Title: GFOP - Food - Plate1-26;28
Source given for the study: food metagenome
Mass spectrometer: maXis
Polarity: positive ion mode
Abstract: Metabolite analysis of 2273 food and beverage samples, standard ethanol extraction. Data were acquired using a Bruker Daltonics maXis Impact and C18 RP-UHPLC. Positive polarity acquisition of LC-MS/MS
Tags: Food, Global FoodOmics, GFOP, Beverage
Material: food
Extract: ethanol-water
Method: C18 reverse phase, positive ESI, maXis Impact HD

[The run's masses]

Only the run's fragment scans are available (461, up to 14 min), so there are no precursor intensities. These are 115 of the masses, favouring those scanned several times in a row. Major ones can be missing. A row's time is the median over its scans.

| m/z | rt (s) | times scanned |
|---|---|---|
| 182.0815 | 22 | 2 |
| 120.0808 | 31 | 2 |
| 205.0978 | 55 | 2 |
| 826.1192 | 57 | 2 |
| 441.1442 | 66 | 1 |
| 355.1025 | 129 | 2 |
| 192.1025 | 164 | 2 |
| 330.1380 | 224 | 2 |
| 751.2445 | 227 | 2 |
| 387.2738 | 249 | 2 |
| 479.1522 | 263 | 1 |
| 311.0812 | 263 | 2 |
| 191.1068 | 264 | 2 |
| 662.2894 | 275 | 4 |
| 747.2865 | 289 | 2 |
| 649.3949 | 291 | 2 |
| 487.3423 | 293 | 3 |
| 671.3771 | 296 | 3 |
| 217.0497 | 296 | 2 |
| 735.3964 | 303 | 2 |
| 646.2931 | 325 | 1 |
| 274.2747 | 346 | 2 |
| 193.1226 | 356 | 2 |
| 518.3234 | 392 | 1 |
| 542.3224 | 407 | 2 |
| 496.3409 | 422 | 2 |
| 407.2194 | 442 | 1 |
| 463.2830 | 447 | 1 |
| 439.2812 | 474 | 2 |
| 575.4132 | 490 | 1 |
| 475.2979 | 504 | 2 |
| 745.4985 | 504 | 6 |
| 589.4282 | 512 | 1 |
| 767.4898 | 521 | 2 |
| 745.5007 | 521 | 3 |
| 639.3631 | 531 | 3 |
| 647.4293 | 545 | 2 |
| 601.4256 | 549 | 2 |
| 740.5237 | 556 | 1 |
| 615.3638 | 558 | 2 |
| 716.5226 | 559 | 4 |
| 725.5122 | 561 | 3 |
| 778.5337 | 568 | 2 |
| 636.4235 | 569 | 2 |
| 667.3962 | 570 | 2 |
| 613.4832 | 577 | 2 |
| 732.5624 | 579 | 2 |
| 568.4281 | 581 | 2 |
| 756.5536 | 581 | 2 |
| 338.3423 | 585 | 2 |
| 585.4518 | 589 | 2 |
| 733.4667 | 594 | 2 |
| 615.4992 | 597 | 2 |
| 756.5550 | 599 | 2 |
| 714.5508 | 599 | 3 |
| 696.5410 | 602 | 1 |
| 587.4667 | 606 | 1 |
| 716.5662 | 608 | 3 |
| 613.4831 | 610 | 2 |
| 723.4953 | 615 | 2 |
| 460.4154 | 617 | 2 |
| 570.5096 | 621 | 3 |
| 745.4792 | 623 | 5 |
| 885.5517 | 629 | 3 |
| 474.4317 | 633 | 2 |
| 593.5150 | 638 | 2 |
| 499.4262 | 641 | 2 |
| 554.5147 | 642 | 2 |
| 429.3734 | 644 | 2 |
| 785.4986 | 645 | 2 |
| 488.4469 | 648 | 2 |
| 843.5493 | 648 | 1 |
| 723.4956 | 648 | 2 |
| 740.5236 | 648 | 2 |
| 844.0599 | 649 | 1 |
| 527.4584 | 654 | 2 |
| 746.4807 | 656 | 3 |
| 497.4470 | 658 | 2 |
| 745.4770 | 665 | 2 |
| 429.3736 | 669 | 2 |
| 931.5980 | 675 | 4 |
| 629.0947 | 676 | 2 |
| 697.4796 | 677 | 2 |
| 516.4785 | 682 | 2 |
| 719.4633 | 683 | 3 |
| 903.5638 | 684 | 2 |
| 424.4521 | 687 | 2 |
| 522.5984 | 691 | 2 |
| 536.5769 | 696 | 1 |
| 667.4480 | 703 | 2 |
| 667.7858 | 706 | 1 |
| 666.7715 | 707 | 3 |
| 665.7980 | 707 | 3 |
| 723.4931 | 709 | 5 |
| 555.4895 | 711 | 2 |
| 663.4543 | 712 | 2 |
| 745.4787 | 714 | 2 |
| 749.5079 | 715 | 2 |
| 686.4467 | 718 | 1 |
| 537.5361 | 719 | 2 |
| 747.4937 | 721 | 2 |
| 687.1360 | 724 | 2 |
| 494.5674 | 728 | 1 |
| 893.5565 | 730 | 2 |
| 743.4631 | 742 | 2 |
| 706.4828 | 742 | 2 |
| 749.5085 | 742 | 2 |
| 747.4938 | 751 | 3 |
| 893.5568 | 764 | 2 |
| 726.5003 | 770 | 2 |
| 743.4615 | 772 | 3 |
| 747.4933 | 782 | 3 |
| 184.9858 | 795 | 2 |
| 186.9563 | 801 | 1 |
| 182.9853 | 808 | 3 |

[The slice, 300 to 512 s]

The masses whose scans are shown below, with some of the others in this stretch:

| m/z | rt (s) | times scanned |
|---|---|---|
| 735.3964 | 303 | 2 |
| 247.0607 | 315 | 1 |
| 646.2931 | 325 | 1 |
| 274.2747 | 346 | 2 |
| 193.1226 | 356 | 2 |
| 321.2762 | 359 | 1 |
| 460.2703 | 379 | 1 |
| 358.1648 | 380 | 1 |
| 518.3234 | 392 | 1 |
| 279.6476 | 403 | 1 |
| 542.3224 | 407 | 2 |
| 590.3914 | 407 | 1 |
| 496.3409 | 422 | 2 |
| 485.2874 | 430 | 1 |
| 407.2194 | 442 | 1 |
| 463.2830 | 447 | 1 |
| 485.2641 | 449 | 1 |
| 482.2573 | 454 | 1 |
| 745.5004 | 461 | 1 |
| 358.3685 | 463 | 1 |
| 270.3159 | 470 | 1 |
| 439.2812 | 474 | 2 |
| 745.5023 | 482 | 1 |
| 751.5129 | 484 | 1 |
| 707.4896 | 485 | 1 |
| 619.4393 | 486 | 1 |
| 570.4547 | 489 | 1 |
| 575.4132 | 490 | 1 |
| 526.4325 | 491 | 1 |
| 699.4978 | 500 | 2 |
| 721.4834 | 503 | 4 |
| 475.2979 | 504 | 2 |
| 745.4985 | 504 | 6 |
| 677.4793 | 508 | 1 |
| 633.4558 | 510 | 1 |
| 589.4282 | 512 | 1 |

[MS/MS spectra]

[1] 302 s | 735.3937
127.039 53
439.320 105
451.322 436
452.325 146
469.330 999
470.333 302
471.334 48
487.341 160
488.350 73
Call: Ion C39H59O13+, likely [M+H]+ of C39H58O13; structure open. Class: Prenol lipids.
Ranked candidates for C39H58O13 [M+H]+:
- 14% CC1(C(=O)O)CCC2(C)CCC3(C)C(=CC(=O)C4C5(C)CCC(OC6OC(COC(=O)CC(=O)O)C(O)C(O)C6O)C(C)(CO)C5CCC43C)C2C1 (in silico)
- 86% not listed
Peak assignments:
- 487.341 C30H47O5+
- 469.330 C30H45O4+
- 451.322 C30H43O3+
- 439.320 C29H43O3+
- 127.039 C6H7O3+

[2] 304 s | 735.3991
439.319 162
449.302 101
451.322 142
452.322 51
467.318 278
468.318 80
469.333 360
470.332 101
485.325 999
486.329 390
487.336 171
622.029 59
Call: Ion C39H59O13+, likely [M+H]+ of C39H58O13; structure open. A better scan would help confirm this.
Ranked candidates for C39H58O13 [M+H]+:
- 11% CC1(C(=O)O)CCC2(C)CCC3(C)C(=CC(=O)C4C5(C)CCC(OC6OC(COC(=O)CC(=O)O)C(O)C(O)C6O)C(C)(CO)C5CCC43C)C2C1 (in silico)
- 89% not listed
Peak assignments:
- 485.325 C30H45O5+
- 469.333 C30H45O4+
- 467.318 C30H43O4+
- 451.322 C30H43O3+
- 439.319 C29H43O3+

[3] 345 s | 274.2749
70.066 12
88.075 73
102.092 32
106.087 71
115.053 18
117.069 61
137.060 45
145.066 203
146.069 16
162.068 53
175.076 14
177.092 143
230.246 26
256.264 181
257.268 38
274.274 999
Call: The ion is C16H36NO2+. A better scan would help confirm this.

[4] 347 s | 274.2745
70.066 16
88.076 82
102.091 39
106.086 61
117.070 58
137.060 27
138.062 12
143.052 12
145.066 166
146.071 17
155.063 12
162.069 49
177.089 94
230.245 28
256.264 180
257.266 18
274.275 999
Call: The ion is C16H36NO2+. A better scan would help confirm this.

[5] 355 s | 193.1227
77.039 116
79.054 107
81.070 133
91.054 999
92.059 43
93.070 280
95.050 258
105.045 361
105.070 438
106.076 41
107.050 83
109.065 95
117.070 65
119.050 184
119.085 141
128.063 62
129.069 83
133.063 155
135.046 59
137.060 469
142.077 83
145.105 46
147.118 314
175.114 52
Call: [M+H]+ of C12H16O2; best candidate, uncertain: Senkyunolide A, CCCCC1OC(=O)C2=C1CCC=C2.
Ranked candidates for C12H16O2 [M+H]+:
- 57% Senkyunolide A, CCCCC1OC(=O)C2=C1CCC=C2
- 5% 3-butan-2-yl-4,5-dihydro-3H-2-benzofuran-1-one, CCC(C)C1OC(=O)C2=C1CCC=C2
- 38% not listed
Peak assignments:
- 147.118 C11H15+
- 137.060 C8H9O2+
- 129.069 C10H9+
- 119.085 C9H11+
- 119.050 C8H7O+
- 117.070 C9H9+
- 109.065 C7H9O+
- 107.050 C7H7O+
- 105.070 C8H9+
- 95.050 C6H7O+
- 93.070 C7H9+
- 91.054 C7H7+
- 81.070 C6H9+
- 79.054 C6H7+
- 77.039 C6H5+

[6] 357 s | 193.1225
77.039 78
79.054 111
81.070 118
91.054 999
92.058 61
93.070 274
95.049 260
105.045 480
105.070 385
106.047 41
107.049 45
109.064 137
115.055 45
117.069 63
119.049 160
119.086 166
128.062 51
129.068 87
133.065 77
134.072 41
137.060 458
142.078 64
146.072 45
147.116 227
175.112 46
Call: [M+H]+ of C12H16O2; best candidate, uncertain: Senkyunolide A, CCCCC1OC(=O)C2=C1CCC=C2.
Ranked candidates for C12H16O2 [M+H]+:
- 57% Senkyunolide A, CCCCC1OC(=O)C2=C1CCC=C2
- 5% 3-butan-2-yl-4,5-dihydro-3H-2-benzofuran-1-one, CCC(C)C1OC(=O)C2=C1CCC=C2
- 38% not listed
Peak assignments:
- 175.112 C12H15O+
- 147.116 C11H15+
- 137.060 C8H9O2+
- 133.065 C9H9O+
- 119.086 C9H11+
- 119.049 C8H7O+
- 117.069 C9H9+
- 115.055 C9H7+
- 109.064 C7H9O+
- 107.049 C7H7O+
- 105.070 C8H9+
- 95.049 C6H7O+
- 93.070 C7H9+
- 91.054 C7H7+
- 81.070 C6H9+
- 79.054 C6H7+
- 77.039 C6H5+

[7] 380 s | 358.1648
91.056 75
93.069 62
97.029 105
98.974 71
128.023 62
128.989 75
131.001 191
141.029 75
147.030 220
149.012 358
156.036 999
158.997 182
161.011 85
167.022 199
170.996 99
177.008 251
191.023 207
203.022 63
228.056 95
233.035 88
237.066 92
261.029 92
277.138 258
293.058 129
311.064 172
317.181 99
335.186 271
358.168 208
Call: Small ions: 141.029 C5H5N2O3+, 97.029 C5H5O2+.

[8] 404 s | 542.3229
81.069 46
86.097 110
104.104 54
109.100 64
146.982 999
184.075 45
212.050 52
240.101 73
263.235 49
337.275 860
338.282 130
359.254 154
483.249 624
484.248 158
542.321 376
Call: Ion C26H50NNaO7P+, likely [M+Na]+ of C26H50NO7P; structure open. Class: Glycerophospholipids.
Peak assignments:
- 542.321 C26H50NNaO7P+ (precursor)
- 483.249 C23H41NaO7P+
- 337.275 C21H37O3+
- 263.235 C16H32NaO+
- 184.075 C12H10NO+
- 146.982 C2H5NaO4P+
- 86.097 C5H12N+

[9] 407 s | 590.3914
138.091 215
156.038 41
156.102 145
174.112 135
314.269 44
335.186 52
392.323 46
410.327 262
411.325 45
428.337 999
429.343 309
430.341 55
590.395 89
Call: Best ion formula, uncertain: C30H56NO10+.
Peak assignments:
- 590.395 C30H56NO10+ (precursor)
- 428.337 C24H46NO5+
- 411.325 C28H43O2+
- 410.327 C24H44NO4+
- 314.269 C18H36NO3+
- 174.112 C8H16NO3+
- 156.102 C8H14NO2+
- 138.091 C8H12NO+

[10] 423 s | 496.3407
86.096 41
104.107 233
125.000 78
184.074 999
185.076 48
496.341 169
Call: Fragments are those of a lysophosphatidylcholine. Mass fits LPC 16:0, C24H50NO7P, as [M+H]+.
Peak assignments:
- 496.341 C24H51NO7P+ (precursor)
- 184.074 C5H15NO4P+
- 125.000 C2H6O4P+
- 104.107 C5H14NO+
- 86.096 C5H12N+

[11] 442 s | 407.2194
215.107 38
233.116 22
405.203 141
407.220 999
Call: Best ion formula, uncertain: C24H32NaO4+.

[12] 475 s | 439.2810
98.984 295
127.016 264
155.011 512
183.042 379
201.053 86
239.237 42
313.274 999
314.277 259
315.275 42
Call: Tentatively CCCCCCCCCCCCCCCC(=O)OCC(O)COP(=O)(O)OCC or a related isomer (C21H43O7P, [M+H]+). Class: Glycerophospholipids.
Peak assignments:
- 313.274 C19H37O3+
- 239.237 C16H31O+
- 201.053 C5H14O6P+
- 183.042 C5H12O5P+
- 155.011 C3H8O5P+
- 127.016 C2H8O4P+
- 98.984 H4O4P+

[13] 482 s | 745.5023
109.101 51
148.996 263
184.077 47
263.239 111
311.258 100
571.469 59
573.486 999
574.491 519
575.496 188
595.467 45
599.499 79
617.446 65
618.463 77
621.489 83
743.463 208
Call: Ion C40H74O10P+, likely [M+H]+ of C40H73O10P; structure open. Class: Glycerophospholipids.
Peak assignments:
- 621.489 C34H70O7P+
- 573.486 C37H65O4+
- 571.469 C37H63O4+
- 311.258 C19H35O3+
- 109.101 C8H13+

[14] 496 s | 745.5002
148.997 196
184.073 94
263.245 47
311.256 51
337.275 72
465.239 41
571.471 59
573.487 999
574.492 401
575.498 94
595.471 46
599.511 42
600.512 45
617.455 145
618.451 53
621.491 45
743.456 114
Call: Ion C40H74O10P+, likely [M+H]+ of C40H73O10P; structure open. Class: Glycerophospholipids.
Peak assignments:
- 617.455 C34H66O7P+
- 573.487 C37H65O4+
- 571.471 C37H63O4+
- 337.275 C21H37O3+
- 311.256 C19H35O3+

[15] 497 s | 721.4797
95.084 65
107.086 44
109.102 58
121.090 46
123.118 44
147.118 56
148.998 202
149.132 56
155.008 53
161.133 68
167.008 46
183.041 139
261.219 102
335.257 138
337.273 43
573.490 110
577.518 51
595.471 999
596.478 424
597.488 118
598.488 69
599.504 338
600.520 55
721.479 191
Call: Tentatively CCC=CCC=CCC=CCCCCCCCC(=O)OC(COC(=O)CCCCCCCCCCCCCCC)COP(=O)(O)OCC or a related isomer (C39H71O8P, [M+Na]+). Class: Glycerophospholipids. This ion alone may not settle the call.
Peak assignments:
- 721.479 C39H71NaO8P+ (precursor)
- 599.504 C37H68NaO4+
- 597.488 C37H66NaO4+
- 573.490 C37H65O4+
- 261.219 C16H30NaO+
- 167.008 C2H9NaO5P+
- 161.133 C12H17+
- 149.132 C11H17+
- 148.998 C2H7NaO4P+
- 109.102 C8H13+
- 107.086 C8H11+

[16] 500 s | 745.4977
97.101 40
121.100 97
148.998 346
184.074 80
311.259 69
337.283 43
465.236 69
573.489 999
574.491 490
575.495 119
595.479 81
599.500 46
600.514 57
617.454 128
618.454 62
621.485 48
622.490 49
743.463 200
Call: Ion C40H74O10P+, likely [M+H]+ of C40H73O10P; structure open.

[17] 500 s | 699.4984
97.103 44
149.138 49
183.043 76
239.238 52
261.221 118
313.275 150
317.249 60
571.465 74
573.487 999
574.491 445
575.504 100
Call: Tentatively CCC=CCC=CCC=CCCCCCCCC(=O)OC(COC(=O)CCCCCCCCCCCCCCC)COP(=O)(O)OCC or a related isomer (C39H71O8P, [M+H]+). Class: Glycerophospholipids.
Peak assignments:
- 575.504 C37H67O4+
- 573.487 C37H65O4+
- 317.249 C21H33O2+
- 313.275 C19H37O3+
- 261.221 C18H29O+
- 239.238 C16H31O+
- 183.043 C12H7O2+

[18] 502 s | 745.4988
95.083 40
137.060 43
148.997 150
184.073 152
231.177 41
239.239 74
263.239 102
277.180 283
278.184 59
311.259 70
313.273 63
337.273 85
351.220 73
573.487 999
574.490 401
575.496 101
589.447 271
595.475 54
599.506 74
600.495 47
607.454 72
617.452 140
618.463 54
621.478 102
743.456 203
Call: Ion C40H74O10P+, likely [M+H]+ of C40H73O10P; structure open. Class: Glycerophospholipids.
Peak assignments:
- 617.452 C34H66O7P+
- 607.454 C36H63O7+
- 599.506 C39H67O4+
- 589.447 C36H61O6+
- 573.487 C37H65O4+
- 337.273 C21H37O3+
- 313.273 C19H37O3+
- 311.259 C19H35O3+
- 277.180 C17H25O3+
- 137.060 C8H9O2+

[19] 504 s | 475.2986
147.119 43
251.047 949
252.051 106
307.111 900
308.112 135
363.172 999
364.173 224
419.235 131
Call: Ion C28H44O4P+, likely [M+H]+ of C28H43O4P; structure open. Class: Organic phosphoric acids and derivatives.
Peak assignments:
- 419.235 C24H36O4P+
- 363.172 C20H28O4P+
- 251.047 C12H12O4P+

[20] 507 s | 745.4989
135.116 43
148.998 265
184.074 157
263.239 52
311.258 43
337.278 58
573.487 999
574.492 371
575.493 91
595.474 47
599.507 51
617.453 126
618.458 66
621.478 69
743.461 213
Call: Best ion formula, uncertain: C38H75NaO10P+.
Peak assignments:
- 311.258 C19H35O3+
- 148.998 C2H7NaO4P+
- 135.116 C10H15+

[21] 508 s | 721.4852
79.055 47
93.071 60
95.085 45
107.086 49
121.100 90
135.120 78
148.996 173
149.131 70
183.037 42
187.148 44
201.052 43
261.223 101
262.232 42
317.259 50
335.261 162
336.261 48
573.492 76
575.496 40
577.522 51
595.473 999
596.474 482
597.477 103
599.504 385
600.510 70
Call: Ion C41H70O8P+, likely [M+H]+ of C41H69O8P; structure open.
Ranked candidates for C41H69O8P [M+H]+:
- 17% CCC=CCC=CCC=CCCCCCCCC(=O)OCC(COP(=O)(O)OCC)OC(=O)CCCCCCCC=CCC=CCC=CCC
- 83% not listed
Peak assignments:
- 599.504 C39H67O4+
- 201.052 C5H14O6P+
- 187.148 C14H19+
- 121.100 C9H13+
- 107.086 C8H11+
- 95.085 C7H11+
- 79.055 C6H7+

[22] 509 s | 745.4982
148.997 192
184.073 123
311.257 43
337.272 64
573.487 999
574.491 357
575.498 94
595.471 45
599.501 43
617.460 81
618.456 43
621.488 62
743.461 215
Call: Ion C40H74O10P+, likely [M+H]+ of C40H73O10P; structure open. Class: Glycerophospholipids.
Peak assignments:
- 621.488 C34H70O7P+
- 599.501 C39H67O4+
- 573.487 C37H65O4+
- 337.272 C21H37O3+
- 311.257 C19H35O3+

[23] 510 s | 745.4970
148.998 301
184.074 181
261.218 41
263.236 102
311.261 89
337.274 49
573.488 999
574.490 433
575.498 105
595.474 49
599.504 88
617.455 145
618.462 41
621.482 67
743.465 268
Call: Ion C40H74O10P+, likely [M+H]+ of C40H73O10P; structure open. Class: Glycerophospholipids.
Peak assignments:
- 621.482 C34H70O7P+
- 617.455 C34H66O7P+
- 599.504 C39H67O4+
- 595.474 C39H63O4+
- 573.488 C37H65O4+
- 337.274 C21H37O3+
- 263.236 C18H31O+

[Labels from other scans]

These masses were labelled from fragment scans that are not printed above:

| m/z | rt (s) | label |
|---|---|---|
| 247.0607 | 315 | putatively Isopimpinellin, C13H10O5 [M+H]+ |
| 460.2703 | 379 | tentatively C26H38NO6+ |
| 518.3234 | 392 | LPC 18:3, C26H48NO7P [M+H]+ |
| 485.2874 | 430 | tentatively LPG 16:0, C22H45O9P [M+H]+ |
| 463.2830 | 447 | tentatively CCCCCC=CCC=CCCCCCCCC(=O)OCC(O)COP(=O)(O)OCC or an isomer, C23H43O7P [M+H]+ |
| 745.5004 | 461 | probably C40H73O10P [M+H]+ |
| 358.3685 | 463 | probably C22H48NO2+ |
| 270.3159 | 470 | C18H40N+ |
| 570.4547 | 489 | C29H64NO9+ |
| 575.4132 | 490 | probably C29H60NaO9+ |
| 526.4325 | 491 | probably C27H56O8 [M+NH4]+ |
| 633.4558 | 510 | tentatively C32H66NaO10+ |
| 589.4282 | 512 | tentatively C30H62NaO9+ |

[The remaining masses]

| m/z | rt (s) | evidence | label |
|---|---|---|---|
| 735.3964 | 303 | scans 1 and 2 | probably C39H58O13 [M+H]+ |
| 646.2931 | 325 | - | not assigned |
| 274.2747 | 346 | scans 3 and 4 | probably C16H36NO2+ |
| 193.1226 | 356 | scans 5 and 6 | tentatively Senkyunolide A, C12H16O2 [M+H]+ |
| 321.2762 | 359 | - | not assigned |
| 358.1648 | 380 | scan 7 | not assigned |
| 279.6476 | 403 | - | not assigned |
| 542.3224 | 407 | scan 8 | probably C26H50NO7P [M+Na]+ |
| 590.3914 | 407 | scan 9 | tentatively C30H56NO10+ |
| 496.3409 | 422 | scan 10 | LPC 16:0, C24H50NO7P [M+H]+ |
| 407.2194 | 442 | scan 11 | tentatively C24H32NaO4+ |
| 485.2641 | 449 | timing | probably [M+Na]+ of the molecule that gives 463.2830 (tentatively CCCCCC=CCC=CCCCCCCCC(=O)OCC(O)COP(=O)(O)OCC or an isomer) |
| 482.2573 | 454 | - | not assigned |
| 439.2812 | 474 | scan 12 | tentatively CCCCCCCCCCCCCCCC(=O)OCC(O)COP(=O)(O)OCC or an isomer, C21H43O7P [M+H]+ |
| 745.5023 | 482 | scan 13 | probably C40H73O10P [M+H]+ |
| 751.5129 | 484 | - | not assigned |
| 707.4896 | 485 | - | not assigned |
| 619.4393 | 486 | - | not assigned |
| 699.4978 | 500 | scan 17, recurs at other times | tentatively CCC=CCC=CCC=CCCCCCCCC(=O)OC(COC(=O)CCCCCCCCCCCCCCC)COP(=O)(O)OCC or an isomer, C39H71O8P [M+H]+ (perhaps background, or a peak's tail) |
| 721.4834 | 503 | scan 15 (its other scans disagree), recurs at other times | tentatively CCC=CCC=CCC=CCCCCCCCC(=O)OC(COC(=O)CCCCCCCCCCCCCCC)COP(=O)(O)OCC or an isomer, C39H71O8P [M+Na]+ (perhaps background, or a peak's tail) |
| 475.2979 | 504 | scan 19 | probably C28H43O4P [M+H]+ |
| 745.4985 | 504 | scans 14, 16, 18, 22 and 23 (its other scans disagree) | probably C40H73O10P [M+H]+ |
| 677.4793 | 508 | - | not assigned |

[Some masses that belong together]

- At 447 s, 2 masses probably come from one molecule, tentatively CCCCCC=CCC=CCCCCCCCC(=O)OCC(O)COP(=O)(O)OCC or an isomer (C23H43O7P): 463.2830 [M+H]+ and 485.2641 [M+Na]+.